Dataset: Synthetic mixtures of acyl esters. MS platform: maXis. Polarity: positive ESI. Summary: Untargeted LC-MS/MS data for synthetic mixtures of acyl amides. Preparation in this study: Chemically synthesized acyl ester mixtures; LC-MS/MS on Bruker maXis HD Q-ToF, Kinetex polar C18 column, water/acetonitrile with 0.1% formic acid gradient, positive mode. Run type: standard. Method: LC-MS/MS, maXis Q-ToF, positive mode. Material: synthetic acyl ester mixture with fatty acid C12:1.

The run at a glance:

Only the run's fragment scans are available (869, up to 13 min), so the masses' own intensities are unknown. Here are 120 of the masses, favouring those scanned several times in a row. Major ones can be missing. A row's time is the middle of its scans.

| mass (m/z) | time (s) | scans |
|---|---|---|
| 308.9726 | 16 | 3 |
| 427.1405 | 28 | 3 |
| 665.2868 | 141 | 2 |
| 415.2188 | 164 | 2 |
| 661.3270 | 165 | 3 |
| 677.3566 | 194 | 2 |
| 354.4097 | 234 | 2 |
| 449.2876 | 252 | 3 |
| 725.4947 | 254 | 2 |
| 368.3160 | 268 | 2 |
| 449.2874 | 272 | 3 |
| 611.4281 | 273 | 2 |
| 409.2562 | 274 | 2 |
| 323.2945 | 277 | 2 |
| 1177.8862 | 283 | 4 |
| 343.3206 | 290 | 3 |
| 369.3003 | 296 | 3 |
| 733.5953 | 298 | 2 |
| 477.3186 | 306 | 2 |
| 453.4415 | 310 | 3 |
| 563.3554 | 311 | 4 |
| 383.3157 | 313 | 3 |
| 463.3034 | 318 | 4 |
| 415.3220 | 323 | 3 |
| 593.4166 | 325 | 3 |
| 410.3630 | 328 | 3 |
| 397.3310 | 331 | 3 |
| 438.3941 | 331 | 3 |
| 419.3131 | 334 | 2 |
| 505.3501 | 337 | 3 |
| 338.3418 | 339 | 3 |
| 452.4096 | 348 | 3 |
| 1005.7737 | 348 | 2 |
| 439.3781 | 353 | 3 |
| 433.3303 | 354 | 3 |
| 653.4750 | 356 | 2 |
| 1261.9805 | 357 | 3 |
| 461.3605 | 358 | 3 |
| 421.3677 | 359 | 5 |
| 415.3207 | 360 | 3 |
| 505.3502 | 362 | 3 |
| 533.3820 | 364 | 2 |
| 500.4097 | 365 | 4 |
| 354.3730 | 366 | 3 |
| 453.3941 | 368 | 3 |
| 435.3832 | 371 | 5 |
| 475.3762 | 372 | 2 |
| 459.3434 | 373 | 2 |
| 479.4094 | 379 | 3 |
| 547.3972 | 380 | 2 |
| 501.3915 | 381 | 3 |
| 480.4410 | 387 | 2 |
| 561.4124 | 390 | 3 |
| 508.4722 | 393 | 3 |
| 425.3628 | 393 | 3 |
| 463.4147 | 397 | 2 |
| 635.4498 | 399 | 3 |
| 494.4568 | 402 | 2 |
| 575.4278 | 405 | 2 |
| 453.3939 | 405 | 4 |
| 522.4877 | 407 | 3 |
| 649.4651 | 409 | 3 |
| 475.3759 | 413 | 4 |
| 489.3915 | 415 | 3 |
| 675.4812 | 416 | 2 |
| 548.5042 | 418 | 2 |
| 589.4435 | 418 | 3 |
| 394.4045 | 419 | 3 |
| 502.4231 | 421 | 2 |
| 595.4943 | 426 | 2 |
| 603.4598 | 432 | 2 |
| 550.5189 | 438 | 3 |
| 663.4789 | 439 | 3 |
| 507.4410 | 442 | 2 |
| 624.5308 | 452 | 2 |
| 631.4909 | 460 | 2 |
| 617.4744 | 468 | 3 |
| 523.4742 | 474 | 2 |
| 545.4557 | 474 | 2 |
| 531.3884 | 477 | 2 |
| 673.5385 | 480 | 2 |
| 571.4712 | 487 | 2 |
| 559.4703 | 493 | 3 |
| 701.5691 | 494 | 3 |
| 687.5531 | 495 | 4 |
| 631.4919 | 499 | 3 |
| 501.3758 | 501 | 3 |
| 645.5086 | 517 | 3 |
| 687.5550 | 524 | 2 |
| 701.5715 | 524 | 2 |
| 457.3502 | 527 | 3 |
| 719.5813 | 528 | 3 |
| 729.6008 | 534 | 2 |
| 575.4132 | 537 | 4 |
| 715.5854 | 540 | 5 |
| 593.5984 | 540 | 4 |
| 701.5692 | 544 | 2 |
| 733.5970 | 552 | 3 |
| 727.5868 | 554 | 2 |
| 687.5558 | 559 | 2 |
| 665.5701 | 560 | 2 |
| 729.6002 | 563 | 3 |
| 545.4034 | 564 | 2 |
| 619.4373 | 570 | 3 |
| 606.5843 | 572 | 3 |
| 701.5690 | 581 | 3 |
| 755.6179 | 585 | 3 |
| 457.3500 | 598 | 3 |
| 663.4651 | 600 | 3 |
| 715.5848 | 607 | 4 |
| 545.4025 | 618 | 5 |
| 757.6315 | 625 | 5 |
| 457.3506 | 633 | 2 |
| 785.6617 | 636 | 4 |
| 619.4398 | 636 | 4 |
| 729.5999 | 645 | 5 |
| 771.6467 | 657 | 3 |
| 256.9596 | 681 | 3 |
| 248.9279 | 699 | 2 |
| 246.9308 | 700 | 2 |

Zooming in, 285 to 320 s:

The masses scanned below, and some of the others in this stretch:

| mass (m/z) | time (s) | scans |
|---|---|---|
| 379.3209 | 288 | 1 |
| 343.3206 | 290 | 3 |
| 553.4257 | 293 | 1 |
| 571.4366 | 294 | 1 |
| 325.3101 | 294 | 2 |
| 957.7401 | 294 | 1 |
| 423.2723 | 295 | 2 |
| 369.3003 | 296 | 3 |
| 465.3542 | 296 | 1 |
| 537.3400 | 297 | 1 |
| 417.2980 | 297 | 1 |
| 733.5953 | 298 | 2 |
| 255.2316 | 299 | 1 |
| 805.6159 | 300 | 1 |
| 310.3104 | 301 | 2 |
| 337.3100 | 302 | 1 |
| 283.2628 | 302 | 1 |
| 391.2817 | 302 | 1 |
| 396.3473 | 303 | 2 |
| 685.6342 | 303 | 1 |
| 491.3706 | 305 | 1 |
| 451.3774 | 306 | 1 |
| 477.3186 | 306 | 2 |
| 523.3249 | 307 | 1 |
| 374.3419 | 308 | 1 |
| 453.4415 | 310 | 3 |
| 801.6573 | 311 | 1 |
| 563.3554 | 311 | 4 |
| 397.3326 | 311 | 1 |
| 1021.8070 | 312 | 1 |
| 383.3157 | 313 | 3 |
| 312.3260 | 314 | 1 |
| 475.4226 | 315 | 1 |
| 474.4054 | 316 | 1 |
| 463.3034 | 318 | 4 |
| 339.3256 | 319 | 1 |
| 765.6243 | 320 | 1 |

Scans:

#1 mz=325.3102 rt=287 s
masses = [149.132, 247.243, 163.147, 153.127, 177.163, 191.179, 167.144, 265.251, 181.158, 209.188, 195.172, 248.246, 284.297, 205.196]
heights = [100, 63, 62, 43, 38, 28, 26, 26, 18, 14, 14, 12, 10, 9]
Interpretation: Ion C21H41O2+, likely [M+H]+ of C21H40O2; structure open. Confidence 0.91. Likely class: Fatty Acyls.
Annotated peaks:
149.132: C11H17+
153.127: C10H17O+
163.147: C12H19+
177.163: C13H21+
181.158: C12H21O+
265.251: C18H33O+ (loss of C3H8O)

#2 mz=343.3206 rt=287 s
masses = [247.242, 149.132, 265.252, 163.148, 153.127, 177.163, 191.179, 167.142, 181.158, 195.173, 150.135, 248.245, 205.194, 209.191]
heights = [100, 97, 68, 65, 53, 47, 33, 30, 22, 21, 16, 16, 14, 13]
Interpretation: Ion C21H43O3+, likely [M+H]+ of C21H42O3; structure open. Confidence 0.99. Likely class: Fatty Acyls.
Annotated peaks:
149.132: C11H17+
153.127: C10H17O+
163.148: C12H19+
167.142: C11H19O+
177.163: C13H21+
181.158: C12H21O+
247.242: C18H31+
265.252: C18H33O+

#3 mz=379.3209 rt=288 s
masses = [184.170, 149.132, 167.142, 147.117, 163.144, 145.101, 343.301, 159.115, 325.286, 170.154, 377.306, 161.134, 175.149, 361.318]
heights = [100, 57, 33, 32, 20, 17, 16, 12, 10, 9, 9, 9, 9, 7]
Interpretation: Tentative composition C24H43O3+.

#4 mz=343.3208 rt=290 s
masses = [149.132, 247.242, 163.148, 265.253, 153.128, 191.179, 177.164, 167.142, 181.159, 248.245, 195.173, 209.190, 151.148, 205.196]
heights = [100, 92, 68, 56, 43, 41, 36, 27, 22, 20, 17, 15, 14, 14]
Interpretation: Ion C21H43O3+, likely [M+H]+ of C21H42O3; structure open. Confidence 0.99. Likely class: Fatty Acyls.
Annotated peaks:
149.132: C11H17+
151.148: C11H19+
163.148: C12H19+
167.142: C11H19O+
177.164: C13H21+
181.159: C12H21O+
265.253: C18H33O+

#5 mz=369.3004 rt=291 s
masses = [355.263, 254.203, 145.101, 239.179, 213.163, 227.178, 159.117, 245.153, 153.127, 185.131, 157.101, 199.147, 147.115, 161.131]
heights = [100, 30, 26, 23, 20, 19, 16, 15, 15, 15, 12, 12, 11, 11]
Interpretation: Tentative composition C22H41O4+. Much of the strong signal is not assigned to this ion.

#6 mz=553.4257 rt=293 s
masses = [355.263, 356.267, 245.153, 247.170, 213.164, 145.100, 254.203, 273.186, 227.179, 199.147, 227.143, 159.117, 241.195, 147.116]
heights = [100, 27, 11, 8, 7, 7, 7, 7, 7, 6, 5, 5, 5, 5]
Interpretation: Likely C=CCCCCCCCCCC(=O)OC1CCC2(C)C(C1)CC(O)C1C2CC(O)C2(C)C(C(C)CCC(=O)O)CCC12 or a close isomer (C36H60O6, [M+H-2H2O]+). Confidence 0.78.
Annotated peaks:
145.100: C11H13+
147.116: C11H15+
159.117: C12H15+
199.147: C15H19+
227.179: C17H23+
241.195: C18H25+
245.153: C16H21O2+
355.263: C24H35O2+

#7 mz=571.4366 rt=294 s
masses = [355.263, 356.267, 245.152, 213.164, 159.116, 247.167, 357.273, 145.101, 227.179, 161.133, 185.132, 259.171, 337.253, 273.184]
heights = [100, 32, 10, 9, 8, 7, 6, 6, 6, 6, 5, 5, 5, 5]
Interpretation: Tentative composition C36H59O5+. Confidence 0.83.
Annotated peaks:
145.101: C11H13+
159.116: C12H15+
185.132: C14H17+
213.164: C16H21+
227.179: C17H23+
245.152: C16H21O2+
247.167: C16H23O2+
273.184: C18H25O2+
337.253: C24H33O+
355.263: C24H35O2+

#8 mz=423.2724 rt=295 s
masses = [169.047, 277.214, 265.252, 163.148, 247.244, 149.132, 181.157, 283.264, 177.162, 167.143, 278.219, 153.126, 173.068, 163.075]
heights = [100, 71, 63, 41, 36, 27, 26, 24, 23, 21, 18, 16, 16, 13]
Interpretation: Tentative composition C22H40NaO6+. A better scan would help confirm this. Confidence 0.77.
Annotated peaks:
149.132: C11H17+
163.075: C10H11O2+
163.148: C12H19+
167.143: C11H19O+
169.047: C6H10NaO4+
181.157: C10H22NaO+
265.252: C18H33O+
277.214: C18H29O2+

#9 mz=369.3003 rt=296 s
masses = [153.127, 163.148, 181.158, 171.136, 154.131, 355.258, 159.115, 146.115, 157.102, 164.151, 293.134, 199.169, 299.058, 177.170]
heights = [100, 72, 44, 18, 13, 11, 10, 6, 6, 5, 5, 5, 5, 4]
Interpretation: Tentative composition C22H41O4+. Another ion of the same compound would help confirm this. Confidence 0.82.
Annotated peaks:
153.127: C10H17O+
163.148: C12H19+
181.158: C12H21O+
199.169: C12H23O2+

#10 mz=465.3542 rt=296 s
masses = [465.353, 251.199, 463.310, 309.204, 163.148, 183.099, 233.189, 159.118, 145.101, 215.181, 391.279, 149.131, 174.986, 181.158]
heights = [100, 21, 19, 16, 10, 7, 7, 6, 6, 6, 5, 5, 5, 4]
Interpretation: Fragments with one fitting formula: 163.148 C12H19+, 149.131 C11H17+, 145.101 C11H13+. Formula: undetermined. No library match.

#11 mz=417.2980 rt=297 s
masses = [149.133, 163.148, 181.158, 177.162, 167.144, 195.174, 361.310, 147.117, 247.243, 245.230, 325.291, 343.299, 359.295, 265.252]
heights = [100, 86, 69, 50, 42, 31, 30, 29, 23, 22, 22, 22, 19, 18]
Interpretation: Fragments with one fitting formula: 147.117 C11H15+. Formula: undetermined. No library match.

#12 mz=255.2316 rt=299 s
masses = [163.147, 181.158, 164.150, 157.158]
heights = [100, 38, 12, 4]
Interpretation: Ion C16H31O2+, likely [M+H]+ of C16H30O2; structure open. Much of the strong signal is not assigned to this ion.

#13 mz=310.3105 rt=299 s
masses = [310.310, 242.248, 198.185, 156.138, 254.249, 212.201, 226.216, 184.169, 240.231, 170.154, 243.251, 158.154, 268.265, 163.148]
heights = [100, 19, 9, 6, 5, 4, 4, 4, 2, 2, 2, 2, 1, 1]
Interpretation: Ion formula C20H40NO+; adduct and structure open. Confidence 0.97.
Annotated peaks:
156.138: C9H18NO+
158.154: C9H20NO+
163.148: C12H19+
170.154: C10H20NO+
184.169: C11H22NO+
198.185: C12H24NO+
226.216: C14H28NO+ (loss of C6H12)
240.231: C15H30NO+ (loss of C5H10)
242.248: C15H32NO+ (loss of C5H8)
310.310: precursor
Candidates for C20H39NO [M+H]+, with the chance of each:
N-pentylpentadec-9-enamide, CCCCCC=CCCCCCCCC(=O)NCCCCC, p=0.09
amylamine-C15:1, CCCCC=CCCCCCCCCC(=O)NCCCCC, p=0.04
other, p=0.87

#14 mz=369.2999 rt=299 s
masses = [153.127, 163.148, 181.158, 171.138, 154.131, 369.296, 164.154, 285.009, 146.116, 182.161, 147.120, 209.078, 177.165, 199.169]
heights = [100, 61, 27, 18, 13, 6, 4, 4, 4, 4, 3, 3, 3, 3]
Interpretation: Ion formula C22H41O4+; adduct and structure open. Another ion of the same compound would help confirm this. Confidence 0.91.
Annotated peaks:
153.127: C10H17O+
163.148: C12H19+
171.138: C10H19O2+
181.158: C12H21O+
369.296: precursor

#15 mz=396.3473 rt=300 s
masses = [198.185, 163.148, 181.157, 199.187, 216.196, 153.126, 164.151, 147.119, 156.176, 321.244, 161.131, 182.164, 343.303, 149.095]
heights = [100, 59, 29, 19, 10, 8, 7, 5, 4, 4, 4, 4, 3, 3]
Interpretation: Ion formula C24H46NO3+; adduct and structure open. Confidence 0.94.
Annotated peaks:
153.126: C10H17O+
163.148: C12H19+
181.157: C12H21O+
198.185: C12H24NO+

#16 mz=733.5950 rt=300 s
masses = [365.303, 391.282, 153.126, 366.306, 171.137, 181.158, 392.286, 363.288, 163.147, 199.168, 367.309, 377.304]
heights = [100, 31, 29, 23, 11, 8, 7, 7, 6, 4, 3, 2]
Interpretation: Fragments with one fitting formula: 171.137 C10H19O2+, 163.147 C12H19+. Tentative formulas, best first: C40H81N2O9+, score 0.18. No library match.

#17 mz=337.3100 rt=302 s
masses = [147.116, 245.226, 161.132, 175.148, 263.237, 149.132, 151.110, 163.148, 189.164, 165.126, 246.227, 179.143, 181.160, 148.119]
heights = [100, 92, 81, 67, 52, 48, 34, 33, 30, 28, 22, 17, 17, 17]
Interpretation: Ion C22H41O2+, likely [M+H]+ of C22H40O2; structure open. Confidence 0.97. Likely class: Fatty Acyls.
Annotated peaks:
147.116: C11H15+
149.132: C11H17+
151.110: C10H15O+
161.132: C12H17+
163.148: C12H19+
165.126: C11H17O+
175.148: C13H19+
179.143: C12H19O+
263.237: C18H31O+ (loss of C4H10O)

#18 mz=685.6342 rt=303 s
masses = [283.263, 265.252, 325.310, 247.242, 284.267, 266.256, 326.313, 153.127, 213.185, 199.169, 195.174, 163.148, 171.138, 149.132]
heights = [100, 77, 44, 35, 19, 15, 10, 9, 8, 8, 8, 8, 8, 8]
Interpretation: Ion formula C42H85O6+; adduct and structure open. Confidence 0.91. Likely class: Fatty Acyls.
Annotated peaks:
149.132: C11H17+
153.127: C10H17O+
163.148: C12H19+
171.138: C10H19O2+
195.174: C13H23O+
199.169: C12H23O2+
213.185: C13H25O2+
247.242: C18H31+
265.252: C18H33O+
283.263: C18H35O2+
325.310: C21H41O2+

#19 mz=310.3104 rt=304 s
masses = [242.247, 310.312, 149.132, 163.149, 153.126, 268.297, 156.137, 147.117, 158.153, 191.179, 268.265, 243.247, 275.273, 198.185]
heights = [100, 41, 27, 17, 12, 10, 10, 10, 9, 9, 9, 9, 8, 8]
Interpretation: Ion C20H40NO+, likely [M+H]+ of C20H39NO; structure open. Confidence 0.79.
Annotated peaks:
147.117: C11H15+
149.132: C11H17+
153.126: C10H17O+
158.153: C9H20NO+
198.185: C12H24NO+
242.247: C15H32NO+ (loss of C5H8)
275.273: C20H35+ (loss of H2O + NH3)
310.312: precursor
Candidates for C20H39NO [M+H]+, with the chance of each:
N-pentylpentadec-9-enamide, CCCCCC=CCCCCCCCC(=O)NCCCCC, p=0.04
other, p=0.96

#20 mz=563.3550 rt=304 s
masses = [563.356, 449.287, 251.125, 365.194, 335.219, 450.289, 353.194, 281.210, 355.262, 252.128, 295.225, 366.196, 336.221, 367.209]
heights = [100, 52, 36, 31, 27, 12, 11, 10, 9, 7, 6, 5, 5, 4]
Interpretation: Ion C30H52NaO8+, likely [M+Na]+ of C30H52O8; structure open. Confidence 0.96.
Annotated peaks:
251.125: C12H20NaO4+
281.210: C17H29O3+
295.225: C18H31O3+
365.194: C20H29O6+
563.356: precursor

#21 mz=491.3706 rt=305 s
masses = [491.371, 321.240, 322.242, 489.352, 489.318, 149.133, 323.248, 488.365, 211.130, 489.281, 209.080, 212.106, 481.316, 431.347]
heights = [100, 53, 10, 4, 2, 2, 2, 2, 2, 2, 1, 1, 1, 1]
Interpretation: Tentative composition C30H51O5+. A better scan would help confirm this. Confidence 0.65.
Annotated peaks:
321.240: C20H33O3+
491.371: precursor

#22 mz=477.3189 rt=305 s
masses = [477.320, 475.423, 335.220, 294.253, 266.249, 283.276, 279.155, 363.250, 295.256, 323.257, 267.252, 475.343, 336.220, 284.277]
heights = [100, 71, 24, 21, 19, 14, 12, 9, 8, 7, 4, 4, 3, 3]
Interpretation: Tentative composition C26H46NaO6+. A better scan would help confirm this.

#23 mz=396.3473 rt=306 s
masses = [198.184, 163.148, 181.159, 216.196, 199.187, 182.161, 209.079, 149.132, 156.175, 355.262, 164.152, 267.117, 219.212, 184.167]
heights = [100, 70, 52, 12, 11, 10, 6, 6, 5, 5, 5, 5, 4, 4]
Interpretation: Ion formula C24H46NO3+; adduct and structure open. Confidence 0.94.
Annotated peaks:
149.132: C11H17+
156.175: C10H22N+
163.148: C12H19+
181.159: C12H21O+
198.184: C12H24NO+
216.196: C12H26NO2+

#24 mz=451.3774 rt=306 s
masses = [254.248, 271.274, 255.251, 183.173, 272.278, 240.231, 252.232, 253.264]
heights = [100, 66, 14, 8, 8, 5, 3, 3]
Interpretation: Ion formula C28H51O4+; adduct and structure open. A better scan would help confirm this. Much of the strong signal is not assigned to this ion.

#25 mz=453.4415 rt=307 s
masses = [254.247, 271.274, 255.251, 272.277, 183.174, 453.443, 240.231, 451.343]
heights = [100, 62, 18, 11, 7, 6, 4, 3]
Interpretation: Likely N-[4-(dodecanoylamino)butyl]dodecanamide, CCCCCCCCCCCC(=O)NCCCCNC(=O)CCCCCCCCCCC or a close isomer (C28H56N2O2, [M+H]+). Confidence 0.72. Likely class: Fatty Acyls.
Annotated peaks:
183.174: C12H23O+
254.247: C16H32NO+
271.274: C16H35N2O+
453.443: precursor

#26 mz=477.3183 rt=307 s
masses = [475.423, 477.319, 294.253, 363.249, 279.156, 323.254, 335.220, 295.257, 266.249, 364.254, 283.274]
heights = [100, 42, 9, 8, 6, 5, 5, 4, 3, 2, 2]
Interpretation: Ion formula C26H46NaO6+; adduct and structure open. A better scan would help confirm this. Much of the strong signal is not assigned to this ion.

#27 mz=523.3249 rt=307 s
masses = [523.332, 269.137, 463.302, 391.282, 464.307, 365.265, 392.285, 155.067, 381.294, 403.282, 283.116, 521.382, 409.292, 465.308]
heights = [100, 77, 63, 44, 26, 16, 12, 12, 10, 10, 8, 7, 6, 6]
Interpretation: Neutral losses: C2H4O2 to 463.302, C5H8O4 to 391.282. Formula: undetermined. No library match.

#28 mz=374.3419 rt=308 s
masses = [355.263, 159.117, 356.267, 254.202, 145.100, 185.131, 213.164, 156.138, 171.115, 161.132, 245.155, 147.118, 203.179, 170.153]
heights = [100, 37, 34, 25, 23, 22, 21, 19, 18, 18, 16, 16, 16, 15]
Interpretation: Ion formula C25H44NO+; adduct and structure open. A better scan would help confirm this. Much of the strong signal is not assigned to this ion.

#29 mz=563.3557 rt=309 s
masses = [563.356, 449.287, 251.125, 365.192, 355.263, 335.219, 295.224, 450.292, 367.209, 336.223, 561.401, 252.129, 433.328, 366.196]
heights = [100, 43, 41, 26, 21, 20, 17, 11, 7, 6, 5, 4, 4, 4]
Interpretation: Ion C30H52NaO8+, likely [M+Na]+ of C30H52O8; structure open. Confidence 0.96.
Annotated peaks:
251.125: C12H20NaO4+
295.224: C16H32NaO3+
335.219: C18H32NaO4+
365.192: C18H30NaO6+
433.328: C25H46NaO4+
563.356: precursor

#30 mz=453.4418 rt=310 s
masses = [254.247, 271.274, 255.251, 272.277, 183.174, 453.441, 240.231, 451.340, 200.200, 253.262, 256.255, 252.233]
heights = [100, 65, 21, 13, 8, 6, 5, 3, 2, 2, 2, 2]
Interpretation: Likely N-[4-(dodecanoylamino)butyl]dodecanamide, CCCCCCCCCCCC(=O)NCCCCNC(=O)CCCCCCCCCCC or a close isomer (C28H56N2O2, [M+H]+). Confidence 0.72. Likely class: Fatty Acyls.
Annotated peaks:
183.174: C12H23O+
240.231: C15H30NO+
254.247: C16H32NO+
271.274: C16H35N2O+
453.441: precursor

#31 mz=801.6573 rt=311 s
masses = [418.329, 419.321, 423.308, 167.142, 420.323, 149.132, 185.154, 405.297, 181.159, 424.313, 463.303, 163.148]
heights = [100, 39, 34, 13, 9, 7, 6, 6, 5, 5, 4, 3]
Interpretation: Fragments with one fitting formula: 167.142 C11H19O+, 149.132 C11H17+. Formula: undetermined. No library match.

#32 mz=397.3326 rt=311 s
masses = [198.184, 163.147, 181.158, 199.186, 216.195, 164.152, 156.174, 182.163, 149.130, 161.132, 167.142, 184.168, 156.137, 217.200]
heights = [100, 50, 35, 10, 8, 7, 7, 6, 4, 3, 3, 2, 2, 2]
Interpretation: Fragments with one fitting formula: 163.147 C12H19+, 156.174 C10H22N+. Formula: undetermined. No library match.

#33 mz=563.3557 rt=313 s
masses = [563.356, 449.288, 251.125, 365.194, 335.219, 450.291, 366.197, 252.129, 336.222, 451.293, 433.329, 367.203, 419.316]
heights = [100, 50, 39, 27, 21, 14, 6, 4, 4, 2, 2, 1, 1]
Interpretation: Ion C30H52NaO8+, likely [M+Na]+ of C30H52O8; structure open. Confidence 0.98.
Annotated peaks:
251.125: C12H20NaO4+
365.194: C20H29O6+
433.329: C27H45O4+
449.288: C26H41O6+
563.356: precursor

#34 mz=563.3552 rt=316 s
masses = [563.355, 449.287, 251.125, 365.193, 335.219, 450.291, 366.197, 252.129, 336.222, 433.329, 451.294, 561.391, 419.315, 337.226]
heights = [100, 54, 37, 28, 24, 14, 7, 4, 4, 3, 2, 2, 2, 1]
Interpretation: Ion C30H52NaO8+, likely [M+Na]+ of C30H52O8; structure open. Confidence 0.98.
Annotated peaks:
251.125: C12H20NaO4+
335.219: C18H32NaO4+
433.329: C27H45O4+
563.355: precursor

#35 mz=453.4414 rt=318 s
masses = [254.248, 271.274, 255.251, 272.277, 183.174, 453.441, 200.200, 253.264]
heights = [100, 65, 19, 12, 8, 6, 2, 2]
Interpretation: Likely N-[4-(dodecanoylamino)butyl]dodecanamide, CCCCCCCCCCCC(=O)NCCCCNC(=O)CCCCCCCCCCC or a close isomer (C28H56N2O2, [M+H]+). Confidence 0.72.
Annotated peaks:
183.174: C12H23O+
254.248: C16H32NO+
271.274: C16H35N2O+
453.441: precursor

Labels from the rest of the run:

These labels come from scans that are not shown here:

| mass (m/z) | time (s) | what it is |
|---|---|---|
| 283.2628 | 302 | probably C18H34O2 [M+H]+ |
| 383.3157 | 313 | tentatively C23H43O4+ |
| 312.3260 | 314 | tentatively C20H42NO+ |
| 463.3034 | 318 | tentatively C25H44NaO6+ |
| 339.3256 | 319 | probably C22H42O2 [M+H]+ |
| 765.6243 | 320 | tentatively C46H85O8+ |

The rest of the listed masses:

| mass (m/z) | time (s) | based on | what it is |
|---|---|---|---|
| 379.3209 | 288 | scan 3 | tentatively C24H43O3+ |
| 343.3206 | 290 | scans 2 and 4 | probably C21H42O3 [M+H]+ |
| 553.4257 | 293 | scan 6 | likely C=CCCCCCCCCCC(=O)OC1CCC2(C)C(C1)CC(O)C1C2CC(O)C2(C)C(C(C)CCC(=O)O)CCC12 or an isomer, C36H60O6 [M+H-2H2O]+ |
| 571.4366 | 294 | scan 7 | tentatively C36H59O5+ |
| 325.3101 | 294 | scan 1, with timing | probably [M+H-H2O]+ of the molecule that gives 343.3206 (C21H42O3) |
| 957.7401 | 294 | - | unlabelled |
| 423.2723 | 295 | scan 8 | tentatively C22H40NaO6+ |
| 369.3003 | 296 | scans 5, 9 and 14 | tentatively C22H41O4+ (the spectrum may be mixed) |
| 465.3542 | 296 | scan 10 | unlabelled |
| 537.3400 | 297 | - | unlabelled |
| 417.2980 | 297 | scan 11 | unlabelled |
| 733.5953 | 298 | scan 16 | unlabelled |
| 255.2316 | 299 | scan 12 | probably C16H30O2 [M+H]+ (the spectrum may be mixed) |
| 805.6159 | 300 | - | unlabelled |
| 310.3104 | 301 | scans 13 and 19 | probably C20H39NO [M+H]+ |
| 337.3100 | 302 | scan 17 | probably C22H40O2 [M+H]+ |
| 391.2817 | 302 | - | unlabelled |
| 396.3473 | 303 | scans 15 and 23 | C24H46NO3+ |
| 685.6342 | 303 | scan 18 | C42H85O6+ |
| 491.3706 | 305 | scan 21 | tentatively C30H51O5+ |
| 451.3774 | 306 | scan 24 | probably C28H51O4+ (the spectrum may be mixed) |
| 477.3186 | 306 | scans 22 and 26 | tentatively C26H46NaO6+ |
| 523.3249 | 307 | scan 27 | unlabelled |
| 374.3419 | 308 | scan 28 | probably C25H44NO+ (the spectrum may be mixed) |
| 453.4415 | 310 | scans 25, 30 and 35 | likely N-[4-(dodecanoylamino)butyl]dodecanamide or an isomer, C28H56N2O2 [M+H]+ |
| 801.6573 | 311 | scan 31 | unlabelled |
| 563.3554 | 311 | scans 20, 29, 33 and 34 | probably C30H52O8 [M+Na]+ |
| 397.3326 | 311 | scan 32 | unlabelled |
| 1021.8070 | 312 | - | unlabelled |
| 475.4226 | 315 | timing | probably [M+Na]+ of the molecule that gives 453.4415 (likely N-[4-(dodecanoylamino)butyl]dodecanamide or an isomer) |
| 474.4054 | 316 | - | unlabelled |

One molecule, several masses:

- At 290 s, 2 masses probably come from one molecule, C21H42O3: 343.3206 [M+H]+ and 325.3101 [M+H-H2O]+.
- At 310 s, 2 masses probably come from one molecule, likely N-[4-(dodecanoylamino)butyl]dodecanamide or an isomer (C28H56N2O2): 453.4415 [M+H]+ and 475.4226 [M+Na]+.